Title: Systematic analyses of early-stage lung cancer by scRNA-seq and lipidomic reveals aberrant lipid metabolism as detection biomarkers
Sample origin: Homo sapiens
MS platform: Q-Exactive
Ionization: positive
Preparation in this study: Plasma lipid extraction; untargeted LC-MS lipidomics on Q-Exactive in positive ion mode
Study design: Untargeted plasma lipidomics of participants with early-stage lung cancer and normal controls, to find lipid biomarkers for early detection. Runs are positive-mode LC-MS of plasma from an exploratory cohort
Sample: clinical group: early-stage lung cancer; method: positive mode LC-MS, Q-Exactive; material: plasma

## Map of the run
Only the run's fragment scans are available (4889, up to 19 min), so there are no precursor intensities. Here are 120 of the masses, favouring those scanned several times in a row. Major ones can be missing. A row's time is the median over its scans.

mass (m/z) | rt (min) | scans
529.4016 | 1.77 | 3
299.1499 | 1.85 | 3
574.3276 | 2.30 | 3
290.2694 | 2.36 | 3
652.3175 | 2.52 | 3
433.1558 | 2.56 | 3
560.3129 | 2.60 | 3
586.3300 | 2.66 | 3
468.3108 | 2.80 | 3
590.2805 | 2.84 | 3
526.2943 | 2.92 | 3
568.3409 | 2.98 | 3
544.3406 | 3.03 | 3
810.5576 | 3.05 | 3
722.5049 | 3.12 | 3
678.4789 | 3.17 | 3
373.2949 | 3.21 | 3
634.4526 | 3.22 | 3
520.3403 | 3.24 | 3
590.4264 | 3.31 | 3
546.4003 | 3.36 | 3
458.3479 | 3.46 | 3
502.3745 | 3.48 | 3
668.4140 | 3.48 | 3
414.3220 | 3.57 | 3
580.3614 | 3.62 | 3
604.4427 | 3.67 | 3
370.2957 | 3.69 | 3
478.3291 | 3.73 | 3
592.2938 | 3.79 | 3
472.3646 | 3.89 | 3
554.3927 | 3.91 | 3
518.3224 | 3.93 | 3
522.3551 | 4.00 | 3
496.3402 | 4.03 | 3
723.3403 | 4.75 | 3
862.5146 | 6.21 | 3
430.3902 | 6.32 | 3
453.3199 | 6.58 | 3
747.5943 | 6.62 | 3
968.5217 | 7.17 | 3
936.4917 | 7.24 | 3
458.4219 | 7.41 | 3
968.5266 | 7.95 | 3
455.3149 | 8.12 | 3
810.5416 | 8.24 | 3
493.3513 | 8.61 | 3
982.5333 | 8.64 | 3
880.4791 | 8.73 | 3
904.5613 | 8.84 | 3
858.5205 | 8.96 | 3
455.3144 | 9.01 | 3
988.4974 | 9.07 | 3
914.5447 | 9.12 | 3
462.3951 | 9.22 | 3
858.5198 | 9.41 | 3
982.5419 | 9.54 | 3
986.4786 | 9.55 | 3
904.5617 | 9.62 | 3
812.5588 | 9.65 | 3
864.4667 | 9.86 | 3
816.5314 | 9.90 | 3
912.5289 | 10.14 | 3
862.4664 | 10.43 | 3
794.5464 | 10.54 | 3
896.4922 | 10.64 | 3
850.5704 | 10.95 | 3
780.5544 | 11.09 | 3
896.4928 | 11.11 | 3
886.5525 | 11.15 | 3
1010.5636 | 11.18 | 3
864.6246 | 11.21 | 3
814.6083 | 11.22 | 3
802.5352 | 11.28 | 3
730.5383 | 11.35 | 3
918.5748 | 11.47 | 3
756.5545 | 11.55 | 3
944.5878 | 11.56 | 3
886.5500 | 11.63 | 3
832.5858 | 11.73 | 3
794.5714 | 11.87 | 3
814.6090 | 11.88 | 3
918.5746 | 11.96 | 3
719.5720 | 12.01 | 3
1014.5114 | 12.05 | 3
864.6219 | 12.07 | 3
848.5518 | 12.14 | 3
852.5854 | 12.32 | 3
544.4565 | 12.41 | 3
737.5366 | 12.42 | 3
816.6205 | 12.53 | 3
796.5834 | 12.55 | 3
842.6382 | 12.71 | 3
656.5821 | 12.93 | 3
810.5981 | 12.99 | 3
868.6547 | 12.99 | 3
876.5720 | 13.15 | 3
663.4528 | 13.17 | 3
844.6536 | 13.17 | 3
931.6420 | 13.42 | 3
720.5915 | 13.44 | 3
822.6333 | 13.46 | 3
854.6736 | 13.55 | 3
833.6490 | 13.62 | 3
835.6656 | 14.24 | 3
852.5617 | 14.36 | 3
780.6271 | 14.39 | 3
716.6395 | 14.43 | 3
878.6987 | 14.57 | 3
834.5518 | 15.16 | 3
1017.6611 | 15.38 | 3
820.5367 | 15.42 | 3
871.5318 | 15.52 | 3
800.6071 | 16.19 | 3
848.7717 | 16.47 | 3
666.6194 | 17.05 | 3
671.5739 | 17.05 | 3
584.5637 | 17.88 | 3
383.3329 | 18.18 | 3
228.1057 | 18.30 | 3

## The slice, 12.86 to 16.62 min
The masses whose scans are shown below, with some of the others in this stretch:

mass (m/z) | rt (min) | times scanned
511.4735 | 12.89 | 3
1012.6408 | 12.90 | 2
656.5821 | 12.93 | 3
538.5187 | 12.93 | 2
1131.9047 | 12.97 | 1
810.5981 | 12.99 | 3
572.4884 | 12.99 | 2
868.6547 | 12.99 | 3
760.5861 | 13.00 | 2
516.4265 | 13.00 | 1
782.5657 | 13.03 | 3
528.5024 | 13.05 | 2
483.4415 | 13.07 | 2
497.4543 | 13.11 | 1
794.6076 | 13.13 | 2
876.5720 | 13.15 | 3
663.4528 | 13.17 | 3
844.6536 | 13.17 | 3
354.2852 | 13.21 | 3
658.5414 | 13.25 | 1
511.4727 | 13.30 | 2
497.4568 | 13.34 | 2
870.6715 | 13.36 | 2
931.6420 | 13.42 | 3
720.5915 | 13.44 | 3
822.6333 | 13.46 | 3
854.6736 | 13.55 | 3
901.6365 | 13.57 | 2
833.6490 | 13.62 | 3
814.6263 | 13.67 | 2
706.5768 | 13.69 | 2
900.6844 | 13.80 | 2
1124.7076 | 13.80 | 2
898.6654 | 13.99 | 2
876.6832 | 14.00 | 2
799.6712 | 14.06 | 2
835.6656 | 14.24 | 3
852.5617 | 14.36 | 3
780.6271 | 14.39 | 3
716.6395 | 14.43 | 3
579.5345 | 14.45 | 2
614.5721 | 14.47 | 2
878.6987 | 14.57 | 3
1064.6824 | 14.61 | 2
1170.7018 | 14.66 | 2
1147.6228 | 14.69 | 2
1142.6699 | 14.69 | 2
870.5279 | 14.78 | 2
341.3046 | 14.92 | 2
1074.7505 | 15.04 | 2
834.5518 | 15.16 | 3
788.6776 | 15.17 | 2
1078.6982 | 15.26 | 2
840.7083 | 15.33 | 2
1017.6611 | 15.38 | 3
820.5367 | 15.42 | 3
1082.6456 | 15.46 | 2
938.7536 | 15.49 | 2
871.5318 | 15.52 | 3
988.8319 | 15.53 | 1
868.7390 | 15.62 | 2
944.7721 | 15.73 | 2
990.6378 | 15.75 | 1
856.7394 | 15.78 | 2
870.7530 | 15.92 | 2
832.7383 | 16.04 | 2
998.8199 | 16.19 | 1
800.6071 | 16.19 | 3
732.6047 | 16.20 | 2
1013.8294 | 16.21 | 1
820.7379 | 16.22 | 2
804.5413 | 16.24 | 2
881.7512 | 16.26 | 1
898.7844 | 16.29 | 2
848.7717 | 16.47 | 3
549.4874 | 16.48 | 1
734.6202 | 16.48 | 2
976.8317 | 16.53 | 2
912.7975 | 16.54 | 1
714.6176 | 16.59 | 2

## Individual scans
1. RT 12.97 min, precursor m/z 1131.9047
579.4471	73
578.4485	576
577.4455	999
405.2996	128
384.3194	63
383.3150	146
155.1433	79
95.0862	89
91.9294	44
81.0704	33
Assigned ions: 155.1433 C10H19O+, 95.0862 C7H11+. Best ion formula, uncertain: C66H124NaO12+. Some main peaks are unassigned, so the spectrum may be mixed.

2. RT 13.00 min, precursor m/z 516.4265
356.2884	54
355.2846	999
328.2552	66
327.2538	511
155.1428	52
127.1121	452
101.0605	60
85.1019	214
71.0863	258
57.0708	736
Assigned product ions: 355.2846 C21H39O4+, 327.2538 C19H35O4+, 57.0708 C4H9+. Ion C29H58NO6+, likely [M+NH4]+ of C29H54O6; structure open. Estimated probability 0.97.

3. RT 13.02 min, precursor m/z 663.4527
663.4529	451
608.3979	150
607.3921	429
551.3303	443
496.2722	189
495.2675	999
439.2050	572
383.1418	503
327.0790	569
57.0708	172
Assigned product ions: 495.2675 C30H40O4P+, 439.2050 C26H32O4P+, 327.0790 C18H16O4P+. C42H63O4P, seen as [M+H]+. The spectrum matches Tris(2,4-di-tert-butylphenyl)phosphate, CC(C)(C)c1ccc(OP(=O)(Oc2ccc(C(C)(C)C)cc2C(C)(C)C)Oc2ccc(C(C)(C)C)cc2C(C)(C)C)c(C(C)(C)C)c1 (MSI level 2).

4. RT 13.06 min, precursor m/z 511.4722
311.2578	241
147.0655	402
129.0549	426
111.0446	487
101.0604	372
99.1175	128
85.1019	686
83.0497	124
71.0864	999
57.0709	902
Fragment formulas: 111.0446 C6H7O2+, 85.1019 C6H13+, 71.0864 C5H11+, 57.0709 C4H9+. The ion is C32H63O4+. Estimated probability 0.98.

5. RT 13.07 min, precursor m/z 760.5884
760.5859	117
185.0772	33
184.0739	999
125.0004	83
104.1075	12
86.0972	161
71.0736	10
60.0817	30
Fragments: 184.0739 C5H15NO4P+, 125.0004 C2H6O4P+, 86.0972 C5H12N+. Fragments are those of a phosphatidylcholine. Mass fits PC 34:1, C42H82NO8P, as [M+H]+. Sum composition; the individual chains are not resolved.

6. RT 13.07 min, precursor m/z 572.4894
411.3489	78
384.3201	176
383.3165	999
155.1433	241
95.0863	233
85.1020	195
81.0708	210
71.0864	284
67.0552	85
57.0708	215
Level 3: TG 30:0 | C33H62O6 | [M+NH4]+. Sum composition; the individual chains are not resolved.

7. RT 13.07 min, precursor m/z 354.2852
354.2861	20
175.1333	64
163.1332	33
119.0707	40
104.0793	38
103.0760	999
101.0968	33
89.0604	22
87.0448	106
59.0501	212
Assigned ions: 175.1333 C9H19O3+, 103.0760 C5H11O2+, 87.0448 C4H7O2+, 59.0501 C3H7O+. Ion C17H40NO6+, likely [M+NH4]+ of C17H36O6; structure open. Estimated probability 0.95.
Candidates for C17H36O6 [M+NH4]+, with the chance of each:
- 0.42 CCCCOCCOCCOCOCCOCCOCCCC
- 0.58 something else

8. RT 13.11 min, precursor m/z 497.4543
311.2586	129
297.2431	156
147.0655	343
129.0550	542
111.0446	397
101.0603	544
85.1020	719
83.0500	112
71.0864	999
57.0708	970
The ion is C31H61O4+. Estimated probability 0.99.

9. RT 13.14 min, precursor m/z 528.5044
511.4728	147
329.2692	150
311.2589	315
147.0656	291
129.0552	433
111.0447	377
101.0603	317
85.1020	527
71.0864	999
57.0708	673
Assigned ions: 129.0552 C6H9O3+, 111.0447 C6H7O2+, 101.0603 C5H9O2+, 85.1020 C6H13+, 71.0864 C5H11+, 57.0708 C4H9+. Ion C32H66NO4+, likely [M+NH4]+ of C32H62O4; structure open. Estimated probability 0.99. Class: Fatty Acyls.
Candidates for C32H62O4 [M+NH4]+, with the chance of each:
- 0.23 bis(11-methyldodecyl) hexanedioate, CC(C)CCCCCCCCCCOC(=O)CCCCC(=O)OCCCCCCCCCCC(C)C
- 0.06 ditridecyl hexanedioate, CCCCCCCCCCCCCOC(=O)CCCCC(=O)OCCCCCCCCCCCCC
- 0.05 bis(3-butylnonyl) hexanedioate, CCCCCCC(CCCC)CCOC(=O)CCCCC(=O)OCCC(CCCC)CCCCCC
- 0.66 something else

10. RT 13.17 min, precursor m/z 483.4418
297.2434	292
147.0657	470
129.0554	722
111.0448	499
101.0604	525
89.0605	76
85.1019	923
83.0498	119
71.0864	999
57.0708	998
Fragment formulas: 129.0554 C6H9O3+, 85.1019 C6H13+, 71.0864 C5H11+, 57.0708 C4H9+. Ion C30H59O4+, likely [M+H]+ of C30H58O4; structure open. Estimated probability 0.98.
Candidates for C30H58O4 [M+H]+, with the chance of each:
- 0.24 bis(10-methylundecyl) hexanedioate, CC(C)CCCCCCCCCOC(=O)CCCCC(=O)OCCCCCCCCCC(C)C
- 0.09 didodecyl hexanedioate, CCCCCCCCCCCCOC(=O)CCCCC(=O)OCCCCCCCCCCCC
- 0.05 bis(2-ethyldecyl) hexanedioate, CCCCCCCCC(CC)COC(=O)CCCCC(=O)OCC(CC)CCCCCCCC
- 0.04 bis(2-butyloctyl) hexanedioate, CCCCCCC(CCCC)COC(=O)CCCCC(=O)OCC(CCCC)CCCCCC
- 0.58 something else

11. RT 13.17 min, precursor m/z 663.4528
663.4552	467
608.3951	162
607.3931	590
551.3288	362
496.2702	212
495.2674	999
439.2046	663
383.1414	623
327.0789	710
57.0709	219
Losses: C4H8 (butene) to 607.3931. Formula C42H63O4P, ion [M+H]+. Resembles Tris(2,4-di-tert-butylphenyl)phosphate (CC(C)(C)c1ccc(OP(=O)(Oc2ccc(C(C)(C)C)cc2C(C)(C)C)Oc2ccc(C(C)(C)C)cc2C(C)(C)C)c(C(C)(C)C)c1) but not peak for peak; possibly an isomer.

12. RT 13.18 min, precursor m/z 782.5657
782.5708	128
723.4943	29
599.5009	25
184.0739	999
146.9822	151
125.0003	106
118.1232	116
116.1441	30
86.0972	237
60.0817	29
Fragments: 146.9822 C2H5NaO4P+, 86.0972 C5H12N+. The ion is C42H82NNaO8P+. Estimated probability 0.95.

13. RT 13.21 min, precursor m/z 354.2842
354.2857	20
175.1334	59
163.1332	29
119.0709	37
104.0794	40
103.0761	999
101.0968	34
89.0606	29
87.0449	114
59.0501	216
Assigned ions: 103.0761 C5H11O2+, 59.0501 C3H7O+. Ion C17H40NO6+, likely [M+NH4]+ of C17H36O6; structure open. Estimated probability 0.95.
Candidates for C17H36O6 [M+NH4]+, with the chance of each:
- 0.42 CCCCOCCOCCOCOCCOCCOCCCC
- 0.58 something else

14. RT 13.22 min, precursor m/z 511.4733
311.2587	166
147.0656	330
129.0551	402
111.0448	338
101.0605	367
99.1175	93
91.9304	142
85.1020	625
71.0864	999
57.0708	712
Assigned ions: 129.0551 C6H9O3+, 111.0448 C6H7O2+, 101.0605 C5H9O2+, 85.1020 C6H13+, 71.0864 C5H11+, 57.0708 C4H9+. The ion is C32H63O4+. Estimated probability 0.99.

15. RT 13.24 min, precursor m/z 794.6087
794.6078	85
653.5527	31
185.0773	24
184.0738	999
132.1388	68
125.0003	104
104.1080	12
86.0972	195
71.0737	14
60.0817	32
Assigned ions: 184.0738 C5H15NO4P+, 132.1388 C7H18NO+, 125.0003 C2H6O4P+, 86.0972 C5H12N+. Lipid: PC O-38:5 (C46H84NO7P, [M+H]+).

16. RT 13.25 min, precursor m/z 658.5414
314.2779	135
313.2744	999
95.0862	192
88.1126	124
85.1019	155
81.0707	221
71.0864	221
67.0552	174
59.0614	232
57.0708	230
Assigned product ions: 313.2744 C19H37O3+, 95.0862 C7H11+, 81.0707 C6H9+, 71.0864 C5H11+, 67.0552 C5H7+, 57.0708 C4H9+. The ion is C41H72NO5+. Estimated probability 1.00.

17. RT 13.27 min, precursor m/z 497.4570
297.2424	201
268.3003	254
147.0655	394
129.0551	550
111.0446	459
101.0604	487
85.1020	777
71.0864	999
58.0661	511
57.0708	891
The ion is C31H61O4+. Estimated probability 0.98. Class: Fatty Acyls.

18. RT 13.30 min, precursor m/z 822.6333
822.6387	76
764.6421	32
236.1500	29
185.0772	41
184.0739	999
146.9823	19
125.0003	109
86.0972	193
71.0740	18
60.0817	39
Assigned product ions: 184.0739 C5H15NO4P+, 86.0972 C5H12N+. [M+H]+ of PC O-40:5, C48H88NO7P (rule-based lipid annotation).

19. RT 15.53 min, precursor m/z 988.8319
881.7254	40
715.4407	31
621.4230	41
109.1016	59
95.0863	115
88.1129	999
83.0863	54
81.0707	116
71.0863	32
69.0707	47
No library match. No confident formula. Fragments with one fitting formula: 109.1016 C8H13+, 95.0863 C7H11+, 88.1129 C5H14N+, 83.0863 C6H11+, 81.0707 C6H9+.

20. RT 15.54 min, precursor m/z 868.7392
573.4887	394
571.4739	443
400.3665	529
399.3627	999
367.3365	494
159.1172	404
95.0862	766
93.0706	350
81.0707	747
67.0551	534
Fragments: 399.3627 C28H47O+, 95.0862 C7H11+, 81.0707 C6H9+. Lipid: TG 52:6 (C55H94O6, [M+NH4]+).

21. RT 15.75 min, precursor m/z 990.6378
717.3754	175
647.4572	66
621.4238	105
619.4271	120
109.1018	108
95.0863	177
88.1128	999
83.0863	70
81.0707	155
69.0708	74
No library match. No confident formula. Fragments with one fitting formula: 109.1018 C8H13+, 95.0863 C7H11+, 88.1128 C5H14N+, 81.0707 C6H9+, 69.0708 C5H9+.

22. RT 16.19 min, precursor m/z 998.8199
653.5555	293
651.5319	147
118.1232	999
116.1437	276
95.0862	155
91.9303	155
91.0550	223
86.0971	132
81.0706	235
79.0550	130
Assigned ions: 653.5555 C43H73O4+, 81.0706 C6H9+. Best ion formula, uncertain: C65H108NO6+. Estimated probability 0.74. Class: Glycerolipids.

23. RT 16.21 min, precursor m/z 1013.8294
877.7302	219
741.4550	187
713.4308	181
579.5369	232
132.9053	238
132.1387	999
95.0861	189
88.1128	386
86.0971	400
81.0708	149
Best ion formula, uncertain: C65H109N2O6+. This ion alone may not settle the call. Estimated probability 0.81.

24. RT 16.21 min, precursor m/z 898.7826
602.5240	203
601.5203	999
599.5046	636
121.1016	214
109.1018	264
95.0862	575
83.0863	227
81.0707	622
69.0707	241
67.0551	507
Fragments: 601.5203 C39H69O4+, 599.5046 C39H67O4+, 95.0862 C7H11+, 81.0707 C6H9+. Lipid: TG 54:5 (C57H100O6, [M+NH4]+). Sum composition; the individual chains are not resolved.

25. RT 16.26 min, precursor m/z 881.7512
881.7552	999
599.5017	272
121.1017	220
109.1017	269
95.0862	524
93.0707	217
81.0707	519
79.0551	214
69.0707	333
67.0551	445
Elutes with scan 24, and together they fit one molecule, C57H100O6, as [M+NH4]+ there and [M+H]+ here. Without that clue: Best ion formula, uncertain: C55H102NaO6+. A better scan would help confirm this. Estimated probability 0.70.

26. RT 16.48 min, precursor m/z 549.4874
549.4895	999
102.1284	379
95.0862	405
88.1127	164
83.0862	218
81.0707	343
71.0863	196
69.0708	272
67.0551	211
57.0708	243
Fragments: 95.0862 C7H11+, 81.0707 C6H9+, 69.0708 C5H9+, 57.0708 C4H9+. Ion C35H65O4+, likely [M+H-H2O]+ of C35H66O5; structure open. Estimated probability 0.94. Class: Glycerolipids.

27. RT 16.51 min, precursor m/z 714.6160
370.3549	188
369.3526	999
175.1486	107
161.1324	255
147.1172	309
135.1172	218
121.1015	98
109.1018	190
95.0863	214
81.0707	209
Peaks explained: 369.3526 C27H45+, 161.1324 C12H17+, 147.1172 C11H15+, 135.1172 C10H15+. Level 3: CE 22:6 | C49H76O2 | [M+NH4]+.

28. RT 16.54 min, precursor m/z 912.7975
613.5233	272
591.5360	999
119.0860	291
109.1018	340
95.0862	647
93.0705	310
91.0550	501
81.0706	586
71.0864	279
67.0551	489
Assigned ions: 591.5360 C38H71O4+, 95.0862 C7H11+, 91.0550 C7H7+, 81.0706 C6H9+. Level 3: TG 55:5 | C58H102O6 | [M+NH4]+.

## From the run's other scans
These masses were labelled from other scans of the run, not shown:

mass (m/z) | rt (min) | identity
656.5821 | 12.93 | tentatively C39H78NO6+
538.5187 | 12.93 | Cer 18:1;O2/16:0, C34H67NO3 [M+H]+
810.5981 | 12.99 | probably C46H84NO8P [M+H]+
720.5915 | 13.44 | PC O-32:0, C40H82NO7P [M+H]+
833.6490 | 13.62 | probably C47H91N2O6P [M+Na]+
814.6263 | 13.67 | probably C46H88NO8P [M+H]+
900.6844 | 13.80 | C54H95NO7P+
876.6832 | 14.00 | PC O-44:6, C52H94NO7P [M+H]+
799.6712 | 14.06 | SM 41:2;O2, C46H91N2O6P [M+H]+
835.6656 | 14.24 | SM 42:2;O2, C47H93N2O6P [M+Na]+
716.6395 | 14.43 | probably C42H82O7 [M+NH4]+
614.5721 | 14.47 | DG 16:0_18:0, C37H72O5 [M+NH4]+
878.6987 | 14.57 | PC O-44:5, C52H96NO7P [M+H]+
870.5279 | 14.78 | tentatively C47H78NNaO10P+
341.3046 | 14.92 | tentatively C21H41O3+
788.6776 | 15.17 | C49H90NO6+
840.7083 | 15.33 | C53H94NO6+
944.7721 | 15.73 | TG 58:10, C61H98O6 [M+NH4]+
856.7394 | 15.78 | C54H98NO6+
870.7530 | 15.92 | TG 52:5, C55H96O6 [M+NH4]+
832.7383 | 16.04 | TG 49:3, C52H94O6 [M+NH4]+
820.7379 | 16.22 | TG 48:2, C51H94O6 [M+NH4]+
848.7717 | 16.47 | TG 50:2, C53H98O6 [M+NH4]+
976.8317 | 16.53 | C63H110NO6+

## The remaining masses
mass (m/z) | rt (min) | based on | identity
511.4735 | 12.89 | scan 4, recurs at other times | C32H63O4+ (perhaps background, or a peak's tail)
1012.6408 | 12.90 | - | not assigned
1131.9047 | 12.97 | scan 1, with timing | probably [2M+Na]+ of the molecule that gives 572.4884 (TG 30:0)
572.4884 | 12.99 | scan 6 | TG 30:0, C33H62O6 [M+NH4]+
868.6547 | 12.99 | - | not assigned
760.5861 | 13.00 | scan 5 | PC 34:1, C42H82NO8P [M+H]+
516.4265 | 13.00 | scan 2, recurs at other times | probably C29H54O6 [M+NH4]+ (perhaps background, or a peak's tail)
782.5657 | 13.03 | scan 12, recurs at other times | C42H82NNaO8P+ (perhaps background, or a peak's tail)
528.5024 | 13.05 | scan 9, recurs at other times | probably C32H62O4 [M+NH4]+ (perhaps background, or a peak's tail)
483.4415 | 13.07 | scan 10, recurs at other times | probably C30H58O4 [M+H]+ (perhaps background, or a peak's tail)
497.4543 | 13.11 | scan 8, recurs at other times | C31H61O4+ (perhaps background, or a peak's tail)
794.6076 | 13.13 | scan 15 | PC O-38:5, C46H84NO7P [M+H]+
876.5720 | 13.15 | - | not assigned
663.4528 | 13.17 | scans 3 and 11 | putatively Tris(2,4-di-tert-butylphenyl)phosphate, C42H63O4P [M+H]+, usually a lab contaminant
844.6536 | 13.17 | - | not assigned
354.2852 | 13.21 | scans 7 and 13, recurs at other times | probably C17H36O6 [M+NH4]+ (perhaps background, or a peak's tail)
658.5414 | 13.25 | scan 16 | C41H72NO5+
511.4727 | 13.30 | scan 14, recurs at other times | C32H63O4+ (perhaps background, or a peak's tail)
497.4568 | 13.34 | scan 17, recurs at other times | C31H61O4+ (perhaps background, or a peak's tail)
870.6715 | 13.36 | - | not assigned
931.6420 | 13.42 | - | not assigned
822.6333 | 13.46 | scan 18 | PC O-40:5, C48H88NO7P [M+H]+
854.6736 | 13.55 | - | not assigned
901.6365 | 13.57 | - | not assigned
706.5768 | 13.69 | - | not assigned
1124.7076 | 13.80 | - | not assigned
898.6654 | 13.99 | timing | probably [M+Na]+ of the molecule that gives 876.6832 (PC O-44:6)
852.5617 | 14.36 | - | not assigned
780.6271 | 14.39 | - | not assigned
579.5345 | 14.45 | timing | probably [M+H-H2O]+ of the molecule that gives 614.5721 (DG 16:0_18:0)
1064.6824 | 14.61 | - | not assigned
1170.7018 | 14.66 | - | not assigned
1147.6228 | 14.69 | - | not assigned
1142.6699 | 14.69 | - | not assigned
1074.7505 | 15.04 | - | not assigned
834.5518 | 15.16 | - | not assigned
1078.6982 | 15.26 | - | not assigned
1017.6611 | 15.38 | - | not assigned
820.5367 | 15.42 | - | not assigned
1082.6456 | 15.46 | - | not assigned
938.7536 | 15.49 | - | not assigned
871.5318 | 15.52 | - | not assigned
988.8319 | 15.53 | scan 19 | not assigned
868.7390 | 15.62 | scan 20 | TG 52:6, C55H94O6 [M+NH4]+
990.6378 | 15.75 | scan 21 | not assigned
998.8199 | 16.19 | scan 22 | tentatively C65H108NO6+
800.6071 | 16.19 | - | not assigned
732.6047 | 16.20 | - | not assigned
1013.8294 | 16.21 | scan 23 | tentatively C65H109N2O6+
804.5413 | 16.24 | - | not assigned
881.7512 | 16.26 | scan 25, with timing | tentatively C55H102NaO6+, though it may just be [M+H]+ of the molecule that gives 898.7844 (TG 54:5)
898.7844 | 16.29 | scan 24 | TG 54:5, C57H100O6 [M+NH4]+
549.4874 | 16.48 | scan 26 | probably C35H66O5 [M+H-H2O]+
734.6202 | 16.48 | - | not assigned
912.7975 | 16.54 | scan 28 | TG 55:5, C58H102O6 [M+NH4]+
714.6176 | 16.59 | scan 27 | CE 22:6, C49H76O2 [M+NH4]+

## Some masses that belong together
- At 12.99 min, 2 masses probably come from one molecule, TG 30:0 (C33H62O6): 572.4884 [M+NH4]+ and 1131.9047 [2M+Na]+.
- At 14.00 min, 2 masses probably come from one molecule, PC O-44:6 (C52H94NO7P): 876.6832 [M+H]+ and 898.6654 [M+Na]+.
- At 14.47 min, 2 masses probably come from one molecule, DG 16:0_18:0 (C37H72O5): 614.5721 [M+NH4]+ and 579.5345 [M+H-H2O]+.